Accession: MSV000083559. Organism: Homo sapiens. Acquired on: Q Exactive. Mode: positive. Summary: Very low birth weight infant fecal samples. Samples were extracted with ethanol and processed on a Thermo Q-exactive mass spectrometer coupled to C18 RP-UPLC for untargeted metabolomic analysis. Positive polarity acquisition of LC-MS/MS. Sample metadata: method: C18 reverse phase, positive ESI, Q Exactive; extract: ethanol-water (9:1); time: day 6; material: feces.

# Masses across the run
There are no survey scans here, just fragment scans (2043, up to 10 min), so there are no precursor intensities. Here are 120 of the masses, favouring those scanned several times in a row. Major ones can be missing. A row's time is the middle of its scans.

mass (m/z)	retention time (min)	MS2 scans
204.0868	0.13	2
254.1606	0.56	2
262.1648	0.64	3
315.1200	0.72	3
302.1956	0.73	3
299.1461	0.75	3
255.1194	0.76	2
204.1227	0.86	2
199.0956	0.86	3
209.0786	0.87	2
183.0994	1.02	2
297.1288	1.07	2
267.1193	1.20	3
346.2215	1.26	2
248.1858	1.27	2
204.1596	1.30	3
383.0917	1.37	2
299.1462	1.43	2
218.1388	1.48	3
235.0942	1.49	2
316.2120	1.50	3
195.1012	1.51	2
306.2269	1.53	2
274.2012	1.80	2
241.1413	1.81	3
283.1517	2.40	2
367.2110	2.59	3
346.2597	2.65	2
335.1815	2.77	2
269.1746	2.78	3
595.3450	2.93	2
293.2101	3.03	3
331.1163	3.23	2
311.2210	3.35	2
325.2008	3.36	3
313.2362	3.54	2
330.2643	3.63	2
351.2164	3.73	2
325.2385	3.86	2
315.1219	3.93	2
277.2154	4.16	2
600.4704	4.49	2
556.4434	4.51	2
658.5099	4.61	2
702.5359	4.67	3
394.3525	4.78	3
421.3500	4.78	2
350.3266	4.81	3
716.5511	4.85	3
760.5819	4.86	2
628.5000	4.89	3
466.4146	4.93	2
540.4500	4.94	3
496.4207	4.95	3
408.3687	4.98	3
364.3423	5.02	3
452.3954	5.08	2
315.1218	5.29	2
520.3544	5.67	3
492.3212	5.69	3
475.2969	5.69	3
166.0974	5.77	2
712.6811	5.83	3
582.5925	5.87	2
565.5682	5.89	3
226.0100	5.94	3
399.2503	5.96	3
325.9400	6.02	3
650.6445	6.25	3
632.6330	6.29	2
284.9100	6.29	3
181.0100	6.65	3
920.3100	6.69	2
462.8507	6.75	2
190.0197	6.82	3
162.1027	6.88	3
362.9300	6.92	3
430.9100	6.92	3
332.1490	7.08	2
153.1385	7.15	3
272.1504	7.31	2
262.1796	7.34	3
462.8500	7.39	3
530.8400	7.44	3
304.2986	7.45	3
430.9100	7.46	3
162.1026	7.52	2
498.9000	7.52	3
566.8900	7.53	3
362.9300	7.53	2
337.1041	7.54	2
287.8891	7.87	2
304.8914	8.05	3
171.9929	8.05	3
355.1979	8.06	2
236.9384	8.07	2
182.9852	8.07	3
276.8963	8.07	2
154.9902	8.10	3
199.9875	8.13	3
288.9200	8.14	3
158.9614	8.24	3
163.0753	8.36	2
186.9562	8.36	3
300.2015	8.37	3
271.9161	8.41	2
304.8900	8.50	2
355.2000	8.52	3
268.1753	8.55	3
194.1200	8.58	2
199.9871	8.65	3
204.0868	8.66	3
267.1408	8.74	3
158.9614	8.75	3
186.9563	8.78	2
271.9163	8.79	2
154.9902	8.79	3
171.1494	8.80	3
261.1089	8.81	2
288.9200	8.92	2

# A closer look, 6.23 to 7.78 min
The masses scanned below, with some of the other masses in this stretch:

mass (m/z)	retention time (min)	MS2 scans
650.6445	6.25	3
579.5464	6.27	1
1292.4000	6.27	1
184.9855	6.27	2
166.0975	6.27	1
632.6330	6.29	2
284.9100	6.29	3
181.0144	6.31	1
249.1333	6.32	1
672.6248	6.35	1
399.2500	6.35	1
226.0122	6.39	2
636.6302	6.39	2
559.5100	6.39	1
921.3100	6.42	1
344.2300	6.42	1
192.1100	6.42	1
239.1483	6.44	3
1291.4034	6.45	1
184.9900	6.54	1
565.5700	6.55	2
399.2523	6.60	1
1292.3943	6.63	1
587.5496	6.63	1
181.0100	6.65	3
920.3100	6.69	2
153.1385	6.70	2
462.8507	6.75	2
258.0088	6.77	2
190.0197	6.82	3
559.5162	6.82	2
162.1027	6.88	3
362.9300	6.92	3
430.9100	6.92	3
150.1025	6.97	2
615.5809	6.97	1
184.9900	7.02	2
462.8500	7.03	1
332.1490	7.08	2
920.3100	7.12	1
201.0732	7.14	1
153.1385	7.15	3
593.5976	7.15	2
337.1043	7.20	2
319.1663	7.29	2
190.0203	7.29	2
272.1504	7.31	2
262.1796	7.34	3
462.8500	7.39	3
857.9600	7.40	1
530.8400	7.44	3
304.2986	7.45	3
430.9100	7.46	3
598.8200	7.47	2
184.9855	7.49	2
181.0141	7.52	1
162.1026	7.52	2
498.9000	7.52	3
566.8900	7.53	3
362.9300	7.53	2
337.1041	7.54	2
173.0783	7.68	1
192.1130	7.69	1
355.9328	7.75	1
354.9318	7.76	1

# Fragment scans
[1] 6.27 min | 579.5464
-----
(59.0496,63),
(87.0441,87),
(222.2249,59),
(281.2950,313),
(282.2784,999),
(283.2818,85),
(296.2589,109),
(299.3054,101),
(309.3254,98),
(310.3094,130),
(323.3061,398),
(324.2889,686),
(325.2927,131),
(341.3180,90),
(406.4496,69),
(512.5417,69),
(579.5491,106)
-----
C36H71N2O3+; most likely C36H70N2O3 as [M+H]+. No structure assigned.
Possible structures for C36H70N2O3 [M+H]+ (probability):
- 0.13 CCCCCCCCCCCCCCCC(=O)NCCN(C(C)=O)C(=O)CCCCCCCCCCCCCCC (in silico)
- 0.03 CCCCCCCCCCCCCCCC(=O)N(CCNC(C)=O)C(=O)CCCCCCCCCCCCCCC (in silico)
- 0.84 something else
Annotated peaks:
- m/z 59.0496 C3H7O+
- m/z 87.0441 C4H7O2+
- m/z 281.2950 C18H37N2+
- m/z 282.2784 C18H36NO+
- m/z 296.2589 C18H34NO2+
- m/z 299.3054 C18H39N2O+
- m/z 309.3254 C20H41N2+
- m/z 310.3094 C20H40NO+
- m/z 323.3061 C20H39N2O+
- m/z 324.2889 C20H38NO2+
- m/z 341.3180 C20H41N2O2+
- m/z 512.5417 C33H70NO2+ (C3HNO lost)
- m/z 579.5491 precursor

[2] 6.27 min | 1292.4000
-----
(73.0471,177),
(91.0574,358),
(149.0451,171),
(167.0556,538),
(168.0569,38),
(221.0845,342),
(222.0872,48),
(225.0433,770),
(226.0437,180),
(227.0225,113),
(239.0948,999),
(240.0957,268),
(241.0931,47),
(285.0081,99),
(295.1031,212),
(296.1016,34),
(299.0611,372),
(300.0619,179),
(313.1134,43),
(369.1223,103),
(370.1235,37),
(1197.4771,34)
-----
Reads as siloxane background ion.

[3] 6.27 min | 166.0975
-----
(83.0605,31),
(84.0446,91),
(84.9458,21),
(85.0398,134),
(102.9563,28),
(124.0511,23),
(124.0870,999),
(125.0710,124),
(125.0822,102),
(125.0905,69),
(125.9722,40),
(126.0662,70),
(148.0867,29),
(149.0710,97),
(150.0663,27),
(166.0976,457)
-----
C8H12N3O+; most likely C8H11N3O as [M+H]+. No structure assigned.
Possible structures for C8H11N3O [M+H]+ (probability):
- 0.09 N-(2,5-dimethylpyrimidin-4-yl)acetamide, CC(=O)Nc1nc(C)ncc1C (in silico)
- 0.04 CC(=O)Nc1cnc(C)nc1C (in silico)
- 0.04 CC(=O)Nc1nc(C)cnc1C (in silico)
- 0.83 something else
Annotated peaks:
- m/z 84.0446 C4H6NO+ (C4H6N2 lost)
- m/z 85.0398 C3H5N2O+ (C5H7N lost)
- m/z 124.0870 C6H10N3+ (C2H2O lost)
- m/z 125.0710 C6H9N2O+ (C2H3N lost)
- m/z 126.0662 C5H8N3O+ (C3H4 lost)
- m/z 149.0710 C8H9N2O+ (NH3 lost)
- m/z 166.0976 precursor

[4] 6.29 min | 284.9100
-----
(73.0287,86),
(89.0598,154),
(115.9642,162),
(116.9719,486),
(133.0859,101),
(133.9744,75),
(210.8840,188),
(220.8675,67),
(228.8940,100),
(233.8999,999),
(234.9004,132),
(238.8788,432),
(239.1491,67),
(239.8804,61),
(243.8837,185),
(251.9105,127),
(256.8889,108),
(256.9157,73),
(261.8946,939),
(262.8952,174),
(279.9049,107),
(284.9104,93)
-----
Reads as inorganic or metal-containing ion.

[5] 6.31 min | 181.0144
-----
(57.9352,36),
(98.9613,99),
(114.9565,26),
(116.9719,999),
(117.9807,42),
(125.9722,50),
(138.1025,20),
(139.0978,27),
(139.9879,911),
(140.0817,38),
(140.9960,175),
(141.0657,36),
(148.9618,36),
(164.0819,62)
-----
Reads as inorganic or metal-containing ion.

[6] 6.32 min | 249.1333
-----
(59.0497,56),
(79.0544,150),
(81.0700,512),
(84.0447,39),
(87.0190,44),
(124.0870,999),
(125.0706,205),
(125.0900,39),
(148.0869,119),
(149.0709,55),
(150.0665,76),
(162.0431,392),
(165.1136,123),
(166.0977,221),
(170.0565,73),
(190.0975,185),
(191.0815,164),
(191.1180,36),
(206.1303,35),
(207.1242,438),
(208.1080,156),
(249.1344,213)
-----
Ion formula probably C12H17N4O2+. Another ion of the same compound would help confirm this.
Annotated peaks:
- m/z 59.0497 C3H7O+
- m/z 79.0544 C6H7+
- m/z 81.0700 C6H9+
- m/z 87.0190 C2H3N2O2+
- m/z 124.0870 C6H10N3+
- m/z 125.0706 C6H9N2O+
- m/z 148.0869 C8H10N3+
- m/z 149.0709 C8H9N2O+
- m/z 150.0665 C7H8N3O+ (C5H9NO lost)
- m/z 162.0431 C8H6N2O2+•
- m/z 165.1136 C8H13N4+ (C4H4O2 lost)
- m/z 166.0977 C8H12N3O+ (C4H5NO lost)
- m/z 190.0975 C10H12N3O+ (C2H5NO lost)
- m/z 191.0815 C10H11N2O2+ (C2H6N2 lost)
- m/z 207.1242 C10H15N4O+ (C2H2O lost)
- m/z 208.1080 C10H14N3O2+ (C2H3N lost)
- m/z 249.1344 precursor

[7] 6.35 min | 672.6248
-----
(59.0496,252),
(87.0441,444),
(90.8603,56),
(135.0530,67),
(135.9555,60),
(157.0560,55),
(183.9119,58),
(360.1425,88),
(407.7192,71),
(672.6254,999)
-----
A weak lead: Cer 42:1;O2, C42H83NO3, [M+Na]+. Another ion of the same compound would help confirm this.
Annotated peaks:
- m/z 59.0496 C3H7O+
- m/z 87.0441 C4H7O2+
- m/z 672.6254 precursor

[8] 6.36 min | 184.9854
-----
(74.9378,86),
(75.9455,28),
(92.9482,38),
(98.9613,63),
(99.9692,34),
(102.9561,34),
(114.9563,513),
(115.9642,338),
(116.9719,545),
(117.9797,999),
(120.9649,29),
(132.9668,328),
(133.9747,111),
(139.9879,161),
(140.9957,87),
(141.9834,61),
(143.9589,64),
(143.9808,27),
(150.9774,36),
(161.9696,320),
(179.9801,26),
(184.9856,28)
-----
Reads as inorganic or metal-containing ion.

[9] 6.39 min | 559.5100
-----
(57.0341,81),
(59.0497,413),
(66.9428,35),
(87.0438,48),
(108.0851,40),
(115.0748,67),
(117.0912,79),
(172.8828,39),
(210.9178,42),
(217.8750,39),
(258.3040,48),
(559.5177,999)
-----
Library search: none. Candidate ion formulas, none certain: C37H67O3+, score 0.69. If right, neutral C37H66O3, [M+H]+. Assuming C37H67O3+: assigned product ions: 117.0912 C6H13O2+, 115.0748 C6H11O2+, 87.0438 C4H7O2+, 59.0497 C3H7O+, 57.0341 C3H5O+.

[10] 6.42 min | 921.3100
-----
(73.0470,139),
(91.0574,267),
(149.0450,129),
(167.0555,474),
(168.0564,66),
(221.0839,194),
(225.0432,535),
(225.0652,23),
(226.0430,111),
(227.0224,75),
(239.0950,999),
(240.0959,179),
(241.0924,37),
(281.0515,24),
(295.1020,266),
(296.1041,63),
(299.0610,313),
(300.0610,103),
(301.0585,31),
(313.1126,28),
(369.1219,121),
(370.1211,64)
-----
Reads as siloxane background ion.

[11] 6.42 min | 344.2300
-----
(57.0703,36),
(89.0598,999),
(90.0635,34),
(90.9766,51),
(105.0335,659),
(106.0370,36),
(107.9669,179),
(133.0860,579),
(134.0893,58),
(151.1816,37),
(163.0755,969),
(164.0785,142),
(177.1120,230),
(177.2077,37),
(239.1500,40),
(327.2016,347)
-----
[M+NH4]+ of C14H30O8, probably heptaethylene glycol, OCCOCCOCCOCCOCCOCCOCCO.
Possible structures for C14H30O8 [M+NH4]+ (probability):
- 0.88 heptaethylene glycol, OCCOCCOCCOCCOCCOCCOCCO
- 0.12 something else
Annotated peaks:
- m/z 89.0598 C4H9O2+ (*CCOCCO)
- m/z 105.0335 C7H5O+
- m/z 133.0860 C6H13O3+ (*CCOCCOCCO)
- m/z 163.0755 C10H11O2+
- m/z 177.1120 C8H17O4+ (*CCOCCOCCOCCO)
- m/z 327.2016 C14H31O8+ (NH3 lost)

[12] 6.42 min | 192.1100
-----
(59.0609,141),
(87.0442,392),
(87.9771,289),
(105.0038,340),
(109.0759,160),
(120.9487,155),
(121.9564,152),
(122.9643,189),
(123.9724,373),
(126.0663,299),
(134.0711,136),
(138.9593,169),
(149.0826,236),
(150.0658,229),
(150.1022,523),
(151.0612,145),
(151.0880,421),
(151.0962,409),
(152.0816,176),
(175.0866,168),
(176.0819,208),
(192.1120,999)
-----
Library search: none. No confident formula. By mass alone: 109.0759 C6H9N2+, 59.0609 C2H7N2+.

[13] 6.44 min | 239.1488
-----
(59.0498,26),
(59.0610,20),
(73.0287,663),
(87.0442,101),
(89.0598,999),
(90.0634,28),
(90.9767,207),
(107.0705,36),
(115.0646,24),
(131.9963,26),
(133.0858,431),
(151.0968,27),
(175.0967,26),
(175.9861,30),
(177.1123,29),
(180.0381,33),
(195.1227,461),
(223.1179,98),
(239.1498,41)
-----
[M+H]+ of C10H22O6, probably pentaethylene glycol, OCCOCCOCCOCCOCCO. Class: Organooxygen compounds.
Possible structures for C10H22O6 [M+H]+ (probability):
- 0.88 pentaethylene glycol, OCCOCCOCCOCCOCCO
- 0.12 something else
Annotated peaks:
- m/z 73.0287 C3H5O2+
- m/z 87.0442 C4H7O2+
- m/z 89.0598 C4H9O2+ (*CCOCCO)
- m/z 133.0858 C6H13O3+ (*CCOCCOCCO)
- m/z 195.1227 C8H19O5+ (C2H4O lost)
- m/z 223.1179 C9H19O6+ (CH4 lost)
- m/z 239.1498 precursor

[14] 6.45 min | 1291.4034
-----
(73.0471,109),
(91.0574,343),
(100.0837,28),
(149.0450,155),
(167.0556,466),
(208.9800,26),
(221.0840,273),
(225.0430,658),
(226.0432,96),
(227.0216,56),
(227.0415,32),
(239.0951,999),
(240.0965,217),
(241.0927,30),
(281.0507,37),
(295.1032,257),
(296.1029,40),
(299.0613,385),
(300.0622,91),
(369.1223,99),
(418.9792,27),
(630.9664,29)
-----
Reads as siloxane background ion.

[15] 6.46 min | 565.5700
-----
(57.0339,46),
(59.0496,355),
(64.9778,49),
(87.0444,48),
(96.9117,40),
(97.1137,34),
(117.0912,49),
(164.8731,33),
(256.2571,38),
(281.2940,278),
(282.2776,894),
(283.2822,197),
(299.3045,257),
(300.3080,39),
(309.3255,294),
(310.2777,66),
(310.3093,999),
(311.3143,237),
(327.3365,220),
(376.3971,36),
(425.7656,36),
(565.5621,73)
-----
Likely N-[2-(hexadecanoylamino)ethyl]octadecanamide, CCCCCCCCCCCCCCCCCC(=O)NCCNC(=O)CCCCCCCCCCCCCCC or a close isomer (C36H72N2O2, [M+H]+).
Annotated peaks:
- m/z 57.0339 C3H5O+
- m/z 59.0496 C3H7O+
- m/z 87.0444 C4H7O2+
- m/z 117.0912 C6H13O2+
- m/z 281.2940 C18H37N2+
- m/z 282.2776 C18H36NO+
- m/z 299.3045 C18H39N2O+
- m/z 309.3255 C20H41N2+
- m/z 310.3093 C20H40NO+
- m/z 327.3365 C20H43N2O+
- m/z 565.5621 precursor

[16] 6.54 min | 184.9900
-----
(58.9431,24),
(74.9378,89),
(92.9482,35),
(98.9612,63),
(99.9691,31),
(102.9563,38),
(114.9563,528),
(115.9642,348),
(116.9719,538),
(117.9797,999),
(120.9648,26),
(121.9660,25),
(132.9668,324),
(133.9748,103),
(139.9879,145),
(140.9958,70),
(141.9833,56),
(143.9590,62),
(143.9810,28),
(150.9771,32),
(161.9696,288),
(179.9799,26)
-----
Reads as inorganic or metal-containing ion.

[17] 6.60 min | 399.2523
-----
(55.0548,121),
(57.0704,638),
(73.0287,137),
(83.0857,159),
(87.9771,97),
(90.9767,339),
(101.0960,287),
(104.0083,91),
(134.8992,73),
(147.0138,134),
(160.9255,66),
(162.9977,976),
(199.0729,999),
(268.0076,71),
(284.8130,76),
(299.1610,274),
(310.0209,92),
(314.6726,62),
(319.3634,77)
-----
[M+H]+ of C18H39O7P, probably Tri(butoxyethyl)phosphate, CCCCOCCOP(=O)(OCCOCCCC)OCCOCCCC.
Possible structures for C18H39O7P [M+H]+ (probability):
- 0.89 Tri(butoxyethyl)phosphate, CCCCOCCOP(=O)(OCCOCCCC)OCCOCCCC
- 0.11 something else
Annotated peaks:
- m/z 55.0548 C4H7+
- m/z 57.0704 C4H9+ (*CCCC)
- m/z 73.0287 C3H5O2+
- m/z 83.0857 C6H11+
- m/z 101.0960 C6H13O+ (*CCOCCCC)
- m/z 199.0729 C6H16O5P+
- m/z 299.1610 C12H28O6P+ (*OP(=O)(OCCOCCCC)OCCOCCCC)

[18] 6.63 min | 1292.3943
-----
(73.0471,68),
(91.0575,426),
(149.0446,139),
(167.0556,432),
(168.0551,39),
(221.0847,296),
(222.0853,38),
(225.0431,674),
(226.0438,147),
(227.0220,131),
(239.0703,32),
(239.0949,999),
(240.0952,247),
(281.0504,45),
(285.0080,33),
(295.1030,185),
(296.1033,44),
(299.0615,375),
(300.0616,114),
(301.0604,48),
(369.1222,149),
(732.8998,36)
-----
Reads as siloxane background ion.

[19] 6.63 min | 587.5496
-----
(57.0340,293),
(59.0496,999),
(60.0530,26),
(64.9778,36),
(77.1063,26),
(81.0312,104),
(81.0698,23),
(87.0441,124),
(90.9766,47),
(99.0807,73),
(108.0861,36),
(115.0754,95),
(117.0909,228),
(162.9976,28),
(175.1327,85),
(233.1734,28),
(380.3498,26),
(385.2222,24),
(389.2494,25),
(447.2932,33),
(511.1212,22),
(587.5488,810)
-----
Comes out with scan 15, and the two masses fit one molecule, C36H72N2O2, as [M+H]+ there and [M+Na]+ here. [M+Na]+ of C36H72N2O2; a weak lead is N-[2-(hexadecanoylamino)ethyl]octadecanamide, CCCCCCCCCCCCCCCCCC(=O)NCCNC(=O)CCCCCCCCCCCCCCC or something close to it. Another ion of the same compound would help confirm this.
Annotated peaks:
- m/z 57.0340 C3H5O+
- m/z 59.0496 C3H7O+
- m/z 81.0312 C3H6NaO+
- m/z 87.0441 C4H7O2+
- m/z 99.0807 C6H11O+
- m/z 115.0754 C6H11O2+
- m/z 117.0909 C6H13O2+
- m/z 587.5488 precursor

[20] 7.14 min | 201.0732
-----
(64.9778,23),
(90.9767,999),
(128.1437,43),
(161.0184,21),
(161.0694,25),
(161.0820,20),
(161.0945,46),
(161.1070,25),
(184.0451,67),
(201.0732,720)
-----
Ion formula probably C8H10N4NaO+. Another ion of the same compound would help confirm this.

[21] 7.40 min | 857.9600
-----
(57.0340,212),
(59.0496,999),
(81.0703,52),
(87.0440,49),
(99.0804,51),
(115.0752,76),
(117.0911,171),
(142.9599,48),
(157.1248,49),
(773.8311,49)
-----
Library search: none. No confident formula. By mass alone: 81.0703 C6H9+, 59.0496 C3H7O+, 57.0340 C3H5O+.

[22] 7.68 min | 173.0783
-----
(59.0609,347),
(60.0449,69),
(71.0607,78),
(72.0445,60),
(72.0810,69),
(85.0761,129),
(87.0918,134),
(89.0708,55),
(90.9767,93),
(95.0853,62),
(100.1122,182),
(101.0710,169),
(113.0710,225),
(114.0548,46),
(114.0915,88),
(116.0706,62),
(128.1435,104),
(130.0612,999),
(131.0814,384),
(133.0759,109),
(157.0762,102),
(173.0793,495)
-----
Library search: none. No confident formula. By mass alone: 116.0706 C5H10NO2+, 113.0710 C5H9N2O+, 101.0710 C4H9N2O+, 71.0607 C3H7N2+.

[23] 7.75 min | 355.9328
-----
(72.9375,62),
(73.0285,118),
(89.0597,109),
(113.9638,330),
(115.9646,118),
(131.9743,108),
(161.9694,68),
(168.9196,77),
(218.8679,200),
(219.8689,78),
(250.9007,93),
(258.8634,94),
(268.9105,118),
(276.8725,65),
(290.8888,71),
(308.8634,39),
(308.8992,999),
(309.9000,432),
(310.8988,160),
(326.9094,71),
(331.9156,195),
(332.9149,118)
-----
Reads as inorganic or metal-containing ion.

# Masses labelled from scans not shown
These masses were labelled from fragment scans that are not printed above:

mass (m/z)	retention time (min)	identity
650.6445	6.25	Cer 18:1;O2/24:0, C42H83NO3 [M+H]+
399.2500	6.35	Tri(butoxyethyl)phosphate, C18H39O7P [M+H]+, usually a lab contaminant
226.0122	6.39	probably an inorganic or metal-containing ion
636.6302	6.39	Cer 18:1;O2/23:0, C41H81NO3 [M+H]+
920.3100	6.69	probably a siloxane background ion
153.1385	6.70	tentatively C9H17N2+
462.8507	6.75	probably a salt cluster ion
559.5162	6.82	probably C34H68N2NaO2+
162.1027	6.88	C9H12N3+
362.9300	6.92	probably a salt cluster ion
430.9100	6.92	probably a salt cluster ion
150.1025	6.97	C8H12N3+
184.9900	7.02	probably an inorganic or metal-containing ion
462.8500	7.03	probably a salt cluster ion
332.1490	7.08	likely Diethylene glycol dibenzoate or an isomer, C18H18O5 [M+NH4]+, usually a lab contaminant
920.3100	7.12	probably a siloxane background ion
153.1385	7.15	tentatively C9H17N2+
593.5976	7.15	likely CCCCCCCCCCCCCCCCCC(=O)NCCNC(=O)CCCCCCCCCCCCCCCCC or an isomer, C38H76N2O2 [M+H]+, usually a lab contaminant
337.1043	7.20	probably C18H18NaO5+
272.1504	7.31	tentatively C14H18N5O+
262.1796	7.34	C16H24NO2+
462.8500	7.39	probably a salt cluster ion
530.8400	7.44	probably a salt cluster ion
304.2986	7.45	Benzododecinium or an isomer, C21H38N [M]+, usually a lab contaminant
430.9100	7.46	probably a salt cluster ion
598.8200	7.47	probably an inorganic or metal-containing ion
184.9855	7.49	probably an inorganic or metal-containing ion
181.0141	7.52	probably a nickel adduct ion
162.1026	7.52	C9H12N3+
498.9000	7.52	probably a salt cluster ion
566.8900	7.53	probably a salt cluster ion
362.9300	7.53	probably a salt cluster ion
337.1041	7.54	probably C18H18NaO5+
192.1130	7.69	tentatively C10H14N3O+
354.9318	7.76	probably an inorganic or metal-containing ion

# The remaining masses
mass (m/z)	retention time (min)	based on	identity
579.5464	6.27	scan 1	probably C36H70N2O3 [M+H]+
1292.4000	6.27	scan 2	probably a siloxane background ion
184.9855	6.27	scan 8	probably an inorganic or metal-containing ion
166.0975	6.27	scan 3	probably C8H11N3O [M+H]+
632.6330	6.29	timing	probably [M+H-H2O]+ of the molecule that gives 650.6445 (Cer 18:1;O2/24:0)
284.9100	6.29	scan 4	probably an inorganic or metal-containing ion
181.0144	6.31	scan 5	probably an inorganic or metal-containing ion
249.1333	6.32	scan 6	tentatively C12H17N4O2+
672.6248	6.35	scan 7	tentatively Cer 42:1;O2, C42H83NO3 [M+Na]+
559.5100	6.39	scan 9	unknown
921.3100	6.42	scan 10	probably a siloxane background ion
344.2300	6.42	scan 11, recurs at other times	likely heptaethylene glycol, C14H30O8 [M+NH4]+, usually a lab contaminant (perhaps background, or a peak's tail)
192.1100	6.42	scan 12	unknown
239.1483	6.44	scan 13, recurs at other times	likely pentaethylene glycol, C10H22O6 [M+H]+, usually a lab contaminant (perhaps background, or a peak's tail)
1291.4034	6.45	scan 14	probably a siloxane background ion
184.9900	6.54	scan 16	probably an inorganic or metal-containing ion
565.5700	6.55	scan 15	likely N-[2-(hexadecanoylamino)ethyl]octadecanamide or an isomer, C36H72N2O2 [M+H]+, usually a lab contaminant
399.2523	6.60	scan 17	likely Tri(butoxyethyl)phosphate, C18H39O7P [M+H]+, usually a lab contaminant
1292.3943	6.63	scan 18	probably a siloxane background ion
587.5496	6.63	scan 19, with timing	probably [M+Na]+ of the molecule that gives 565.5700 (likely N-[2-(hexadecanoylamino)ethyl]octadecanamide or an isomer), usually a lab contaminant
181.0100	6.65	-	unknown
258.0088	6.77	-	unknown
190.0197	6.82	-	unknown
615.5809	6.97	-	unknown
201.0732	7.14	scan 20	tentatively C8H10N4NaO+
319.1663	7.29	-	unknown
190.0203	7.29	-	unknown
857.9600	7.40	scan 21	unknown
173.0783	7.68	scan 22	unknown
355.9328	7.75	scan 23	probably an inorganic or metal-containing ion

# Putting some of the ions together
- At 6.25 min, 2 masses probably come from one molecule, Cer 18:1;O2/24:0 (C42H83NO3): 650.6445 [M+H]+ and 632.6330 [M+H-H2O]+.
- At 6.55 min, 2 masses probably come from one molecule, likely N-[2-(hexadecanoylamino)ethyl]octadecanamide or an isomer (C36H72N2O2), usually a lab contaminant: 565.5700 [M+H]+ and 587.5496 [M+Na]+.